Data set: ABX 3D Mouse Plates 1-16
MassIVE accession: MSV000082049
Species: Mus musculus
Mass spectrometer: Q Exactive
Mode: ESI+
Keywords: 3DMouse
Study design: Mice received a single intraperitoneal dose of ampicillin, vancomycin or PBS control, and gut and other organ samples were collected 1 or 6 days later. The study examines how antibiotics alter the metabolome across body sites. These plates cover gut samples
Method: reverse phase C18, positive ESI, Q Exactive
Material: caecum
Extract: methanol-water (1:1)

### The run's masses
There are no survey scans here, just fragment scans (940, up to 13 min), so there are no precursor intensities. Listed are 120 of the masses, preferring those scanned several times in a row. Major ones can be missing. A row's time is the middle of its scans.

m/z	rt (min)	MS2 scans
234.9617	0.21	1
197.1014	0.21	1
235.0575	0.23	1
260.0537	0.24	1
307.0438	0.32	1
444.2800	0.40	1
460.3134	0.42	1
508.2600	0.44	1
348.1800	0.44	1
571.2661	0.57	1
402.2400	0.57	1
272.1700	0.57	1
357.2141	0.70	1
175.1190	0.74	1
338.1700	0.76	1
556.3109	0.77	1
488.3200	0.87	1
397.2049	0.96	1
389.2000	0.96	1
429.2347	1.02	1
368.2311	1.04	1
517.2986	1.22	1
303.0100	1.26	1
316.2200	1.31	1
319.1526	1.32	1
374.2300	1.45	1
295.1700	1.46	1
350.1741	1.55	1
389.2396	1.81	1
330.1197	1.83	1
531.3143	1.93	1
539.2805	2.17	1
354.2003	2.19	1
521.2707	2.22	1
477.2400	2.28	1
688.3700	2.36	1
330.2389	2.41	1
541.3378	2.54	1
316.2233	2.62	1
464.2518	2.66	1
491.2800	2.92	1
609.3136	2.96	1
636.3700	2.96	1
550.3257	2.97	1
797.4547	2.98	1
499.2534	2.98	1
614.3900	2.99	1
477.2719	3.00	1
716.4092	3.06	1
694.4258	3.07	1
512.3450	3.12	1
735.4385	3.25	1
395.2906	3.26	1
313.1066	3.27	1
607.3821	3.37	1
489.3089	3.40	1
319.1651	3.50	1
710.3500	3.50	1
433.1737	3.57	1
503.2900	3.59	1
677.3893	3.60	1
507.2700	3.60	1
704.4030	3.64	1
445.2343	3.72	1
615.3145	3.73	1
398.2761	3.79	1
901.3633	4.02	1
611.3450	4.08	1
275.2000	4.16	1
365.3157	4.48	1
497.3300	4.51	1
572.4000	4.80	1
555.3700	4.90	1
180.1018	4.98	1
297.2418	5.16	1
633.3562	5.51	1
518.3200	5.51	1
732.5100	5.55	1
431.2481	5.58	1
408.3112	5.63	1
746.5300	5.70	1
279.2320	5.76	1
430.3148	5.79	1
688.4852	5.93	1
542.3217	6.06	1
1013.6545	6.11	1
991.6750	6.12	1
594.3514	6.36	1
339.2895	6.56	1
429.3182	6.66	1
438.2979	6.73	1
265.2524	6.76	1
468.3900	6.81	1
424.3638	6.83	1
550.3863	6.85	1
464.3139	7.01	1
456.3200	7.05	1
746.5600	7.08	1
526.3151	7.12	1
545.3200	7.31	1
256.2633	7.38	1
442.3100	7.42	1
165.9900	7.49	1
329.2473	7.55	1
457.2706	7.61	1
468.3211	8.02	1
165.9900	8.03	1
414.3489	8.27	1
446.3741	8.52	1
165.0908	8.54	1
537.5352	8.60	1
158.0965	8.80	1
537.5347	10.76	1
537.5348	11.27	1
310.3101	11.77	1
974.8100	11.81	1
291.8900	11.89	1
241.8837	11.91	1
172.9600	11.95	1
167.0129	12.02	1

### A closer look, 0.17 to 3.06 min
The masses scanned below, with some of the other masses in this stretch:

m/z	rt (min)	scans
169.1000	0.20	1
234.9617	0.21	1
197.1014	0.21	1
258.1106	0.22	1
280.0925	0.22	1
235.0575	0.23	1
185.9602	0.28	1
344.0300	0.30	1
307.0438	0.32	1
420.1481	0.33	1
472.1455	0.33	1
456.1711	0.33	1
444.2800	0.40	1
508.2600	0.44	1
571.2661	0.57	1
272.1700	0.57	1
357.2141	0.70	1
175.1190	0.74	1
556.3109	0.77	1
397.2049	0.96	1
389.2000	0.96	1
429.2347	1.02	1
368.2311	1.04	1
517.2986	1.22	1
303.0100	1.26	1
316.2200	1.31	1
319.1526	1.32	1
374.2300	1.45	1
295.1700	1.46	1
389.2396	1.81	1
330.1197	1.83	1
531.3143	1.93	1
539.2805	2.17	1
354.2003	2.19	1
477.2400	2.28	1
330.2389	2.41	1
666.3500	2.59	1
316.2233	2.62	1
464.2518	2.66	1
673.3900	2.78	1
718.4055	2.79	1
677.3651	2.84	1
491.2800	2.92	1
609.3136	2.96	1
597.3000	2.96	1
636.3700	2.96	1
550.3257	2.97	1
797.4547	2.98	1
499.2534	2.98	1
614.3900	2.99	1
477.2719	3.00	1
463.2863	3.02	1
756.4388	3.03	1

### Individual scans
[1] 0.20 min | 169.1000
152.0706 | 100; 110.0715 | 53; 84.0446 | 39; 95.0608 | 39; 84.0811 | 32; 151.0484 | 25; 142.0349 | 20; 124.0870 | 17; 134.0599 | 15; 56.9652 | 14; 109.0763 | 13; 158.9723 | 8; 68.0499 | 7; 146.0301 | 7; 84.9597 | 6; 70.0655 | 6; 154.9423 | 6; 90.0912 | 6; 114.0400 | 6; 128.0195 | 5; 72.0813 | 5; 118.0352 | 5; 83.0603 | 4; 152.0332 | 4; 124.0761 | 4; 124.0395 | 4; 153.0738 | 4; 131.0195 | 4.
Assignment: By mass alone: 90.0912 C4H12NO+.

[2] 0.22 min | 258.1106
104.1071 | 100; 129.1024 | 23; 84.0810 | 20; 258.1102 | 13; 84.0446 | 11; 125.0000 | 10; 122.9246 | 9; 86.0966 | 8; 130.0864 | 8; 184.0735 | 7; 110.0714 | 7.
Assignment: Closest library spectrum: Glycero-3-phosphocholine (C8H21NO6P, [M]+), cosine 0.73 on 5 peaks; too weak to name it. Candidate ion formulas, none certain: C8H21NO6P+ 0.12. By mass alone: 130.0864 C6H12NO2+, 129.1024 C6H13N2O+, 110.0714 C5H8N3+, 104.1071 C5H14NO+, 86.0966 C5H12N+, 84.0810 C5H10N+, 84.0446 C4H6NO+. Commonly read as 104.1071 (choline), 84.0810 (lysine or pipecolate immonium), though other structures fit.

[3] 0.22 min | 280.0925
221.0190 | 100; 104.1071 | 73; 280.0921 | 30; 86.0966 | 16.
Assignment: Best structure, with high confidence: Glycero-3-phosphocholine, C[N+](C)(C)CCOP(=O)([O-])OCC(O)CO (C8H20NO6P, [M+Na]+). Confidence 0.98.
Candidates for C8H20NO6P [M+Na]+, with the chance of each: Glycero-3-phosphocholine, C[N+](C)(C)CCOP(=O)([O-])OCC(O)CO (0.98) | something else (0.02)
Peaks: 280.0921 precursor | 221.0190 C5H11NaO6P+ (loss of C3H9N) | 104.1071 C5H14NO+ choline | 86.0966 C5H12N+ (loss of C3H8NaO6P)

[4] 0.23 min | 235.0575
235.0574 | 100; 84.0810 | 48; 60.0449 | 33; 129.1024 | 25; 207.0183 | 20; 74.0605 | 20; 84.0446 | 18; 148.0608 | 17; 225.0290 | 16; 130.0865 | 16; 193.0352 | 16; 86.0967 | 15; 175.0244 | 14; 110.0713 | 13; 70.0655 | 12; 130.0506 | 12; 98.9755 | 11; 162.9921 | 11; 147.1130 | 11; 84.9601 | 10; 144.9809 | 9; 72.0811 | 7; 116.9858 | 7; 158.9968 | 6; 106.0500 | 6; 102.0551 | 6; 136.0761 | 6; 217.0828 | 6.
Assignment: Tentative composition C6H13KN4NaO2+. This ion alone may not settle the call. Confidence 0.86.
Peaks: 235.0574 precursor | 193.0352 C5H11KN2NaO2+ (loss of CH2N2) | 175.0244 C5H9KN2NaO+ (loss of CH4N2O) | 129.1024 C6H13N2O+ (loss of KN2NaO) | 116.9858 C4H2KN2+ | 110.0713 C5H8N3+ | 102.0551 C4H8NO2+ (loss of C2H5KN3Na) | 86.0967 C5H12N+ (loss of CHKN3NaO2) | 84.0810 C5H10N+ (loss of CH3KN3NaO2) | 84.0446 C4H6NO+ (loss of C2H7KN3NaO) | 74.0605 C3H8NO+ (loss of C3H5KN3NaO) | 72.0811 C4H10N+ (loss of C2H3KN3NaO2) | 70.0655 C4H8N+ (loss of C2H5KN3NaO2) | 60.0449 C2H6NO+ (loss of C4H7KN3NaO)

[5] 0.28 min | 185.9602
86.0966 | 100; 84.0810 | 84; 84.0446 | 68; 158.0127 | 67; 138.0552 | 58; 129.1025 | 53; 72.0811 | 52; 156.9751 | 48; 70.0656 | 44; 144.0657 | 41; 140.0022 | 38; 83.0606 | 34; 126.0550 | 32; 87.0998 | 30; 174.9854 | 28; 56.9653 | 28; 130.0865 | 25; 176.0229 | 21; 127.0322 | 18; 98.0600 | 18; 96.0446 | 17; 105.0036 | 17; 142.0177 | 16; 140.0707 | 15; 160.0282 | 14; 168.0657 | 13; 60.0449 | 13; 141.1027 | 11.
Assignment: Unassigned.

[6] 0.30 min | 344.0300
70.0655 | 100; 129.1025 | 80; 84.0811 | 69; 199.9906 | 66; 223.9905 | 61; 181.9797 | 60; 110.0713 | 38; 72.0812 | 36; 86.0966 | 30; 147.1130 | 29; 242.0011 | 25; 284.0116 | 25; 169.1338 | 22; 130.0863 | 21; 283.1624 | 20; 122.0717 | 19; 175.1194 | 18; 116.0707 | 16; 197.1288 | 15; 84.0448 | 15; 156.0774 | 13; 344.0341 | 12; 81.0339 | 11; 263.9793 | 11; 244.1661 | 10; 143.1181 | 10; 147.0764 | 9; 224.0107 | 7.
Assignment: By mass alone: 143.1181 C7H15N2O+, 130.0863 C6H12NO2+, 129.1025 C6H13N2O+, 122.0717 C6H8N3+, 116.0707 C5H10NO2+, 110.0713 C5H8N3+, 86.0966 C5H12N+, 84.0811 C5H10N+, 84.0448 C4H6NO+, 81.0339 C5H5O+, 72.0812 C4H10N+, 70.0655 C4H8N+. Commonly read as 110.0713 (histidine immonium), 86.0966 (leucine or isoleucine immonium), 84.0811 (lysine or pipecolate immonium), though other structures fit.

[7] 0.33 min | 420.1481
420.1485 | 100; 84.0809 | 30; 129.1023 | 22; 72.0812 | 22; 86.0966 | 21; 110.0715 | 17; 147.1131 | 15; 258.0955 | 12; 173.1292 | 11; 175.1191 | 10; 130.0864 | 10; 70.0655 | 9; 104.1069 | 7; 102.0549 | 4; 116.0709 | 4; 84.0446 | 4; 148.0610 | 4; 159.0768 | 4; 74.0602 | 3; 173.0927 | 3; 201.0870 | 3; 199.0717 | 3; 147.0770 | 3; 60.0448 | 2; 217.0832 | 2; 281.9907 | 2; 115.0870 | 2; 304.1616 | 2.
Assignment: Losses from the precursor: C6H10O5 to 258.0955. By mass alone: 173.0927 C7H13N2O3+, 159.0768 C6H11N2O3+, 147.1131 C6H15N2O2+, 147.0770 C5H11N2O3+, 130.0864 C6H12NO2+, 129.1023 C6H13N2O+, 116.0709 C5H10NO2+, 115.0870 C5H11N2O+, 110.0715 C5H8N3+, 104.1069 C5H14NO+, 102.0549 C4H8NO2+, 86.0966 C5H12N+, 84.0809 C5H10N+, 84.0446 C4H6NO+, 74.0602 C3H8NO+, 72.0812 C4H10N+, 70.0655 C4H8N+, 60.0448 C2H6NO+. Commonly read as 110.0715 (histidine immonium), 104.1069 (choline), 86.0966 (leucine or isoleucine immonium), though other structures fit.

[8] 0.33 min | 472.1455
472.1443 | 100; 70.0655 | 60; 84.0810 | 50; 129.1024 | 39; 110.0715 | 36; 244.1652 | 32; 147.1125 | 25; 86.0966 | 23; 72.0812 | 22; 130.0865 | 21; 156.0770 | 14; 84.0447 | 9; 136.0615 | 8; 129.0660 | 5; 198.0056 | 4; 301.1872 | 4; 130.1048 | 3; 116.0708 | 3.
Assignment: Ion C17H31KN5O4S2+, likely [M+K]+ of C17H31N5O4S2; structure open. This ion alone may not settle the call. Confidence 0.74.
Peaks: 472.1443 precursor | 301.1872 C13H25N4O4+ (loss of C4H6KNS2) | 244.1652 C11H22N3O3+ | 156.0770 C6H10N3O2+ | 147.1125 C6H15N2O2+ | 130.0865 C6H12NO2+ | 129.1024 C6H13N2O+ | 129.0660 C5H9N2O2+ | 116.0708 C5H10NO2+ | 110.0715 C5H8N3+ | 86.0966 C5H12N+ | 84.0810 C5H10N+ | 84.0447 C4H6NO+ | 72.0812 C4H10N+ | 70.0655 C4H8N+

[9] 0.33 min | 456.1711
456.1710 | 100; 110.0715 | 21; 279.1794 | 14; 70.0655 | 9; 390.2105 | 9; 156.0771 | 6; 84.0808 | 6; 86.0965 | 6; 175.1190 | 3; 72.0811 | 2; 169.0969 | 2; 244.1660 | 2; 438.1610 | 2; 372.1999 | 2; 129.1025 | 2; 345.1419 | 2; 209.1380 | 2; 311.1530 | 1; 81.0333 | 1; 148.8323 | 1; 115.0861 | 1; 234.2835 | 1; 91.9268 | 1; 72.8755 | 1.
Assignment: Comes out with scan 8, and the two masses fit one molecule, C17H31N5O4S2, as [M+K]+ there and [M+Na]+ here. The ion is then C17H31N5NaO4S2+.
Peaks: 456.1710 precursor | 438.1610 C17H29N5NaO3S2+ (loss of H2O) | 390.2105 C17H29N5NaO4+ (loss of H2S2) | 345.1419 C14H25N4O2S2+ (loss of C3H6NNaO2) | 279.1794 C12H24N4NaO2+ (loss of C5H7NO2S2) | 244.1660 C11H22N3O3+ | 209.1380 C8H18N4NaO+ | 175.1190 C6H15N4O2+ | 169.0969 C8H13N2O2+ | 156.0771 C6H10N3O2+ | 129.1025 C6H13N2O+ | 115.0861 C5H11N2O+ | 110.0715 C5H8N3+ | 86.0965 C5H12N+ | 84.0808 C5H10N+ | 81.0333 C5H5O+ | 72.0811 C4H10N+ | 70.0655 C4H8N+

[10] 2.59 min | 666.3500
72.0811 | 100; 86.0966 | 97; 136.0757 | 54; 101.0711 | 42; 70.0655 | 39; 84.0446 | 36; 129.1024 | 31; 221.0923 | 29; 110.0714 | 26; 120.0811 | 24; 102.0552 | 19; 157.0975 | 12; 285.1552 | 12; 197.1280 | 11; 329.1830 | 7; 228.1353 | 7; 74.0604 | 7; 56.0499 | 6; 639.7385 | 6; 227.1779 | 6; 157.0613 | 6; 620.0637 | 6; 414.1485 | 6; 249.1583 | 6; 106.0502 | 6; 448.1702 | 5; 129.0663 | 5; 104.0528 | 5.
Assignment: By mass alone: 157.0975 C7H13N2O2+, 157.0613 C6H9N2O3+, 136.0757 C8H10NO+, 129.1024 C6H13N2O+, 129.0663 C5H9N2O2+, 120.0811 C8H10N+, 110.0714 C5H8N3+, 106.0502 C3H8NO3+, 102.0552 C4H8NO2+, 101.0711 C4H9N2O+, 86.0966 C5H12N+, 84.0446 C4H6NO+, 74.0604 C3H8NO+, 72.0811 C4H10N+, 70.0655 C4H8N+, 56.0499 C3H6N+. Commonly read as 136.0757 (tyrosine immonium), 120.0811 (phenylalanine immonium), 110.0714 (histidine immonium), though other structures fit.

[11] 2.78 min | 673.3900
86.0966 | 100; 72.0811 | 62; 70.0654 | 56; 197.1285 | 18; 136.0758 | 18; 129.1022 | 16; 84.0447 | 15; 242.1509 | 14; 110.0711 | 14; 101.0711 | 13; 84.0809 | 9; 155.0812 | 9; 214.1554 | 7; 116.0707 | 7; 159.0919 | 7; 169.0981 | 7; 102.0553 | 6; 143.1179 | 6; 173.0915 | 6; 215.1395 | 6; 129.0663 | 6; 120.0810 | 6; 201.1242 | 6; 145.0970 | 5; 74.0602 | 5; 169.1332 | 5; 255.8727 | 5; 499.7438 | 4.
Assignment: By mass alone: 159.0919 C10H11N2+, 143.1179 C7H15N2O+, 136.0758 C8H10NO+, 129.1022 C6H13N2O+, 129.0663 C5H9N2O2+, 120.0810 C8H10N+, 116.0707 C5H10NO2+, 110.0711 C5H8N3+, 102.0553 C4H8NO2+, 101.0711 C4H9N2O+, 86.0966 C5H12N+, 84.0809 C5H10N+, 84.0447 C4H6NO+, 72.0811 C4H10N+, 70.0654 C4H8N+. Commonly read as 136.0758 (tyrosine immonium), 86.0966 (leucine or isoleucine immonium), 70.0654 (proline immonium), though other structures fit.

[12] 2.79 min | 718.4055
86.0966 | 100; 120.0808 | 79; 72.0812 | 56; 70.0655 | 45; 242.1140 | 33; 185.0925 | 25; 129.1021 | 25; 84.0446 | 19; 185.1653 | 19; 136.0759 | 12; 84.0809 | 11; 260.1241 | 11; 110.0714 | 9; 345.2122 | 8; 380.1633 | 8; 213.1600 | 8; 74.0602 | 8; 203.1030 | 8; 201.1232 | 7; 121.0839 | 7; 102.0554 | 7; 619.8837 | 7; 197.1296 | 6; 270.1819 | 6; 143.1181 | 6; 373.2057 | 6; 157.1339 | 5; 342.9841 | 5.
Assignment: By mass alone: 157.1339 C8H17N2O+, 143.1181 C7H15N2O+, 136.0759 C8H10NO+, 120.0808 C8H10N+, 110.0714 C5H8N3+, 102.0554 C4H8NO2+, 86.0966 C5H12N+, 84.0809 C5H10N+, 84.0446 C4H6NO+, 74.0602 C3H8NO+, 72.0812 C4H10N+, 70.0655 C4H8N+. Commonly read as 120.0808 (phenylalanine immonium), 86.0966 (leucine or isoleucine immonium), 84.0446 (glutamate or glutamine fragment), though other structures fit.

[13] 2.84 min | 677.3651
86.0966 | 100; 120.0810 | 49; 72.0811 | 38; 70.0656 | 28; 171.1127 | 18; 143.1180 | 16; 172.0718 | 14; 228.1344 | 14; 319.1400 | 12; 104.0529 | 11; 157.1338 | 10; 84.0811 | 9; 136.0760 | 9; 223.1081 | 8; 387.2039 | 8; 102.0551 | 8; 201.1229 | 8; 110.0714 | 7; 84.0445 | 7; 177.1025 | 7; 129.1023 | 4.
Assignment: By mass alone: 172.0718 C6H10N3O3+, 157.1338 C8H17N2O+, 143.1180 C7H15N2O+, 136.0760 C8H10NO+, 120.0810 C8H10N+, 110.0714 C5H8N3+, 102.0551 C4H8NO2+, 86.0966 C5H12N+, 84.0811 C5H10N+, 84.0445 C4H6NO+, 72.0811 C4H10N+, 70.0656 C4H8N+. Commonly read as 120.0810 (phenylalanine immonium), 86.0966 (leucine or isoleucine immonium), 70.0656 (proline immonium), though other structures fit.

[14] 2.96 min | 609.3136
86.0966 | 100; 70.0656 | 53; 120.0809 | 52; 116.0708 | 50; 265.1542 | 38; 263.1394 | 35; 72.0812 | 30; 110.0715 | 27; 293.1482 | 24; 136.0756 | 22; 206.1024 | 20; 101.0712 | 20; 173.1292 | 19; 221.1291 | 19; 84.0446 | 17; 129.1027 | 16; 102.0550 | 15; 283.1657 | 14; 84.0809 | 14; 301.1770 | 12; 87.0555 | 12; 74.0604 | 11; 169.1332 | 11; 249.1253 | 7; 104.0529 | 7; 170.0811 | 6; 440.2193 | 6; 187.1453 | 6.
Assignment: Ion C29H45N4O10+, likely [M+H]+ of C29H44N4O10; structure open. A better scan would help confirm this. Confidence 0.82.
Peaks: 301.1770 C14H25N2O5+ | 283.1657 C14H23N2O4+ | 265.1542 C14H21N2O3+ | 263.1394 C14H19N2O3+ | 221.1291 C12H17N2O2+ | 206.1024 C8H16NO5+ | 187.1453 C9H19N2O2+ | 173.1292 C8H17N2O2+ | 170.0811 C8H12NO3+ | 169.1332 C9H17N2O+ | 136.0756 C8H10NO+ | 129.1027 C6H13N2O+ | 120.0809 C8H10N+ | 116.0708 C5H10NO2+ | 110.0715 C5H8N3+ | 102.0550 C4H8NO2+ | 101.0712 C4H9N2O+ | 87.0555 C3H7N2O+ | 86.0966 C5H12N+ | 84.0809 C5H10N+ | 84.0446 C4H6NO+ | 74.0604 C3H8NO+ | 72.0812 C4H10N+ | 70.0656 C4H8N+

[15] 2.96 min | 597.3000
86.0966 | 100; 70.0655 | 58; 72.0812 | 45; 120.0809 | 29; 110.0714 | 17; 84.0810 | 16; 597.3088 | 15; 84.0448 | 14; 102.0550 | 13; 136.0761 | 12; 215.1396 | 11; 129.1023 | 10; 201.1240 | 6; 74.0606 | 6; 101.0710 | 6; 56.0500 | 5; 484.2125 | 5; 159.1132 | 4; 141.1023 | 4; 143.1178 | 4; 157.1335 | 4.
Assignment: By mass alone: 136.0761 C8H10NO+, 129.1023 C6H13N2O+, 120.0809 C8H10N+, 110.0714 C5H8N3+, 102.0550 C4H8NO2+, 101.0710 C4H9N2O+, 86.0966 C5H12N+, 84.0810 C5H10N+, 84.0448 C4H6NO+, 74.0606 C3H8NO+, 72.0812 C4H10N+, 70.0655 C4H8N+. Commonly read as 120.0809 (phenylalanine immonium), 110.0714 (histidine immonium), 86.0966 (leucine or isoleucine immonium), though other structures fit.

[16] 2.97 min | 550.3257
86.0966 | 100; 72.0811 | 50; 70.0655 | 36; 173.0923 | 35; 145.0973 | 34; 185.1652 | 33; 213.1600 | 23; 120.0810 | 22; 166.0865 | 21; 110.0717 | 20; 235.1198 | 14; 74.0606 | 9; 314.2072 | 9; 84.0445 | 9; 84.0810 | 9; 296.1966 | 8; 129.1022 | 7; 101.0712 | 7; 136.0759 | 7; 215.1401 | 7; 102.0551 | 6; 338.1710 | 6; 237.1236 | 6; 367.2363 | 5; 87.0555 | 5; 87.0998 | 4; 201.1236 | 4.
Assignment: Ion C27H44N5O7+, likely [M+H]+ of C27H43N5O7; structure open. Confidence 0.75.
Peaks: 338.1710 C16H24N3O5+ | 314.2072 C15H28N3O4+ | 296.1966 C15H26N3O3+ | 237.1236 C12H17N2O3+ | 235.1198 C11H15N4O2+ | 215.1401 C10H19N2O3+ | 213.1600 C11H21N2O2+ | 201.1236 C9H17N2O3+ | 185.1652 C10H21N2O+ | 173.0923 C7H13N2O3+ | 166.0865 C9H12NO2+ | 145.0973 C6H13N2O2+ | 136.0759 C8H10NO+ | 129.1022 C6H13N2O+ | 120.0810 C8H10N+ | 110.0717 C5H8N3+ | 102.0551 C4H8NO2+ | 101.0712 C4H9N2O+ | 87.0555 C3H7N2O+ | 86.0966 C5H12N+ | 84.0810 C5H10N+ | 84.0445 C4H6NO+ | 74.0606 C3H8NO+ | 72.0811 C4H10N+ | 70.0655 C4H8N+

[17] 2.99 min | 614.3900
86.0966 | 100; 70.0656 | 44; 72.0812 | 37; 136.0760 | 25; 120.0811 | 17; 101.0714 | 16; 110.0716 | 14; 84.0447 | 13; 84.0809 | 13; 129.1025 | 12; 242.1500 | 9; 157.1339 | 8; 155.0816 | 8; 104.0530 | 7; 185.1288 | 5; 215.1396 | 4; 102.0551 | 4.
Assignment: Tentative composition C28H52N7O8+. A better scan would help confirm this. Confidence 0.75.
Peaks: 242.1500 C11H20N3O3+ | 215.1396 C10H19N2O3+ | 185.1288 C9H17N2O2+ | 157.1339 C8H17N2O+ | 155.0816 C7H11N2O2+ | 136.0760 C8H10NO+ | 129.1025 C6H13N2O+ | 120.0811 C8H10N+ | 110.0716 C5H8N3+ | 102.0551 C4H8NO2+ | 101.0714 C4H9N2O+ | 86.0966 C5H12N+ | 84.0809 C5H10N+ | 84.0447 C4H6NO+ | 72.0812 C4H10N+ | 70.0656 C4H8N+

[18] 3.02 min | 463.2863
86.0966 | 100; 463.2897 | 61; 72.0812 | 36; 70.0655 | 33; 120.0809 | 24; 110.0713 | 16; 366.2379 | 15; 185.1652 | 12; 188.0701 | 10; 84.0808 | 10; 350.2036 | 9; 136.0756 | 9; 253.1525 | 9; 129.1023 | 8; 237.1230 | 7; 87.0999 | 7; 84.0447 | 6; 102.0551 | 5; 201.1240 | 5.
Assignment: Ion C22H40N4NaO5+, likely [M+Na]+ of C22H40N4O5; structure open. Confidence 0.73.
Peaks: 463.2897 precursor | 253.1525 C11H22N2NaO3+ | 237.1230 C12H17N2O3+ | 201.1240 C9H17N2O3+ | 188.0701 C11H10NO2+ | 185.1652 C10H21N2O+ | 136.0756 C8H10NO+ | 129.1023 C6H13N2O+ | 120.0809 C8H10N+ | 110.0713 C5H8N3+ | 102.0551 C4H8NO2+ | 86.0966 C5H12N+ | 84.0808 C5H10N+ | 84.0447 C4H6NO+ | 72.0812 C4H10N+ | 70.0655 C4H8N+

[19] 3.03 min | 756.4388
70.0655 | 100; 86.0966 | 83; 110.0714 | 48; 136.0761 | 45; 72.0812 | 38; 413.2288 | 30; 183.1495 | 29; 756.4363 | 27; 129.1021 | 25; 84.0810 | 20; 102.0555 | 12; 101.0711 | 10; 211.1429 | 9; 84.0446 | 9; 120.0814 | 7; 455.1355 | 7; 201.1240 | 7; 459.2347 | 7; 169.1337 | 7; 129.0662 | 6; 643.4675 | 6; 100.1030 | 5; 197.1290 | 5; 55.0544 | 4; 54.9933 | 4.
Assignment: Ion C35H59N9NaO8+, likely [M+Na]+ of C35H59N9O8; structure open. This ion alone may not settle the call. Confidence 0.73.
Peaks: 756.4363 precursor | 643.4675 C34H59N8O4+ (loss of CNNaO4) | 201.1240 C9H17N2O3+ | 197.1290 C10H17N2O2+ | 183.1495 C10H19N2O+ | 169.1337 C9H17N2O+ | 136.0761 C8H10NO+ | 129.1021 C6H13N2O+ | 129.0662 C5H9N2O2+ | 120.0814 C8H10N+ | 110.0714 C5H8N3+ | 102.0555 C4H8NO2+ | 101.0711 C4H9N2O+ | 86.0966 C5H12N+ | 84.0810 C5H10N+ | 84.0446 C4H6NO+ | 72.0812 C4H10N+ | 70.0655 C4H8N+ | 55.0544 C4H7+

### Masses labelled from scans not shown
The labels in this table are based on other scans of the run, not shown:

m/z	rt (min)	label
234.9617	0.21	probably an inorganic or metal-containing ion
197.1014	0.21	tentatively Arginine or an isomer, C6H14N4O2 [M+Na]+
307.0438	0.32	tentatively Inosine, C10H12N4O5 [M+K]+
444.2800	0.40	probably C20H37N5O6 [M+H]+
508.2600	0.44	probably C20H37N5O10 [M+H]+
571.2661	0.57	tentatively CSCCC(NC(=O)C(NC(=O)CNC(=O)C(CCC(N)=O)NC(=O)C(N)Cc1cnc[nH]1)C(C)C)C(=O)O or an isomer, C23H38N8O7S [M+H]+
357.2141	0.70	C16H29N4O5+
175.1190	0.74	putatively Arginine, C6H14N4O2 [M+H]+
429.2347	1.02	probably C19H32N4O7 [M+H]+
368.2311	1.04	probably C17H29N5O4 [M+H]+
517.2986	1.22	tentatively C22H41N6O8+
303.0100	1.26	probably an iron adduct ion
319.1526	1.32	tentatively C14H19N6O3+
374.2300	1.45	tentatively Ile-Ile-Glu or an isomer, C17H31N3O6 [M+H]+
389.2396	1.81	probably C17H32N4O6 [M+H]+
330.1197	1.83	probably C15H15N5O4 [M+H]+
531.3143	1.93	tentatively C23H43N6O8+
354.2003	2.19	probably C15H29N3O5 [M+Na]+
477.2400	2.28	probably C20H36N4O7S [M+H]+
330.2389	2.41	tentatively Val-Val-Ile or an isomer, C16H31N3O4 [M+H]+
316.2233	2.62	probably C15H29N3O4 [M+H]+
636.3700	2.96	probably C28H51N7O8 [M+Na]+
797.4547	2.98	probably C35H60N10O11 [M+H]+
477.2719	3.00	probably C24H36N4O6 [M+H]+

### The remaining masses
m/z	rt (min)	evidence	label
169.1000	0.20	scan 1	unlabelled
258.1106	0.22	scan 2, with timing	probably [M+H]+ of the molecule that gives 280.0925 (Glycero-3-phosphocholine)
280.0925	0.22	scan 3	Glycero-3-phosphocholine, C8H20NO6P [M+Na]+
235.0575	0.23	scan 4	tentatively C6H13KN4NaO2+
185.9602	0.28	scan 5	unlabelled
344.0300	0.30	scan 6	unlabelled
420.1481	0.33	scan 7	unlabelled
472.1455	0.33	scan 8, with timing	probably [M+K]+ of the molecule that gives 456.1711 (C17H31N5O4S2)
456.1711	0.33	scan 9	probably C17H31N5O4S2 [M+Na]+
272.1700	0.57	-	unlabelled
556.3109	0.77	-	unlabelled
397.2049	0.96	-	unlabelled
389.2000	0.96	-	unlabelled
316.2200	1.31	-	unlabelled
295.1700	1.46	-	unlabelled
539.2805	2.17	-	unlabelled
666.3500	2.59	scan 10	unlabelled
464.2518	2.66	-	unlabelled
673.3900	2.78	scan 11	unlabelled
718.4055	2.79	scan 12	unlabelled
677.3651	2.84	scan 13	unlabelled
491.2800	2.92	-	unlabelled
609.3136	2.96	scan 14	probably C29H44N4O10 [M+H]+
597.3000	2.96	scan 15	unlabelled
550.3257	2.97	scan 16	probably C27H43N5O7 [M+H]+
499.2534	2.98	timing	probably [M+Na]+ of the molecule that gives 477.2719 (C24H36N4O6)
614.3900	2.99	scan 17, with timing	probably [M+H]+ of the molecule that gives 636.3700 (C28H51N7O8)
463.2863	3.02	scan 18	probably C22H40N4O5 [M+Na]+
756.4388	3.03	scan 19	probably C35H59N9O8 [M+Na]+

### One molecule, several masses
- At 0.22 min, 2 masses probably come from one molecule, Glycero-3-phosphocholine (C8H20NO6P): 280.0925 [M+Na]+ and 258.1106 [M+H]+.
- At 0.33 min, 2 masses probably come from one molecule, C17H31N5O4S2: 456.1711 [M+Na]+ and 472.1455 [M+K]+.
- At 2.96 min, 2 masses probably come from one molecule, C28H51N7O8: 636.3700 [M+Na]+ and 614.3900 [M+H]+.
- At 3.00 min, 2 masses probably come from one molecule, C24H36N4O6: 477.2719 [M+H]+ and 499.2534 [M+Na]+.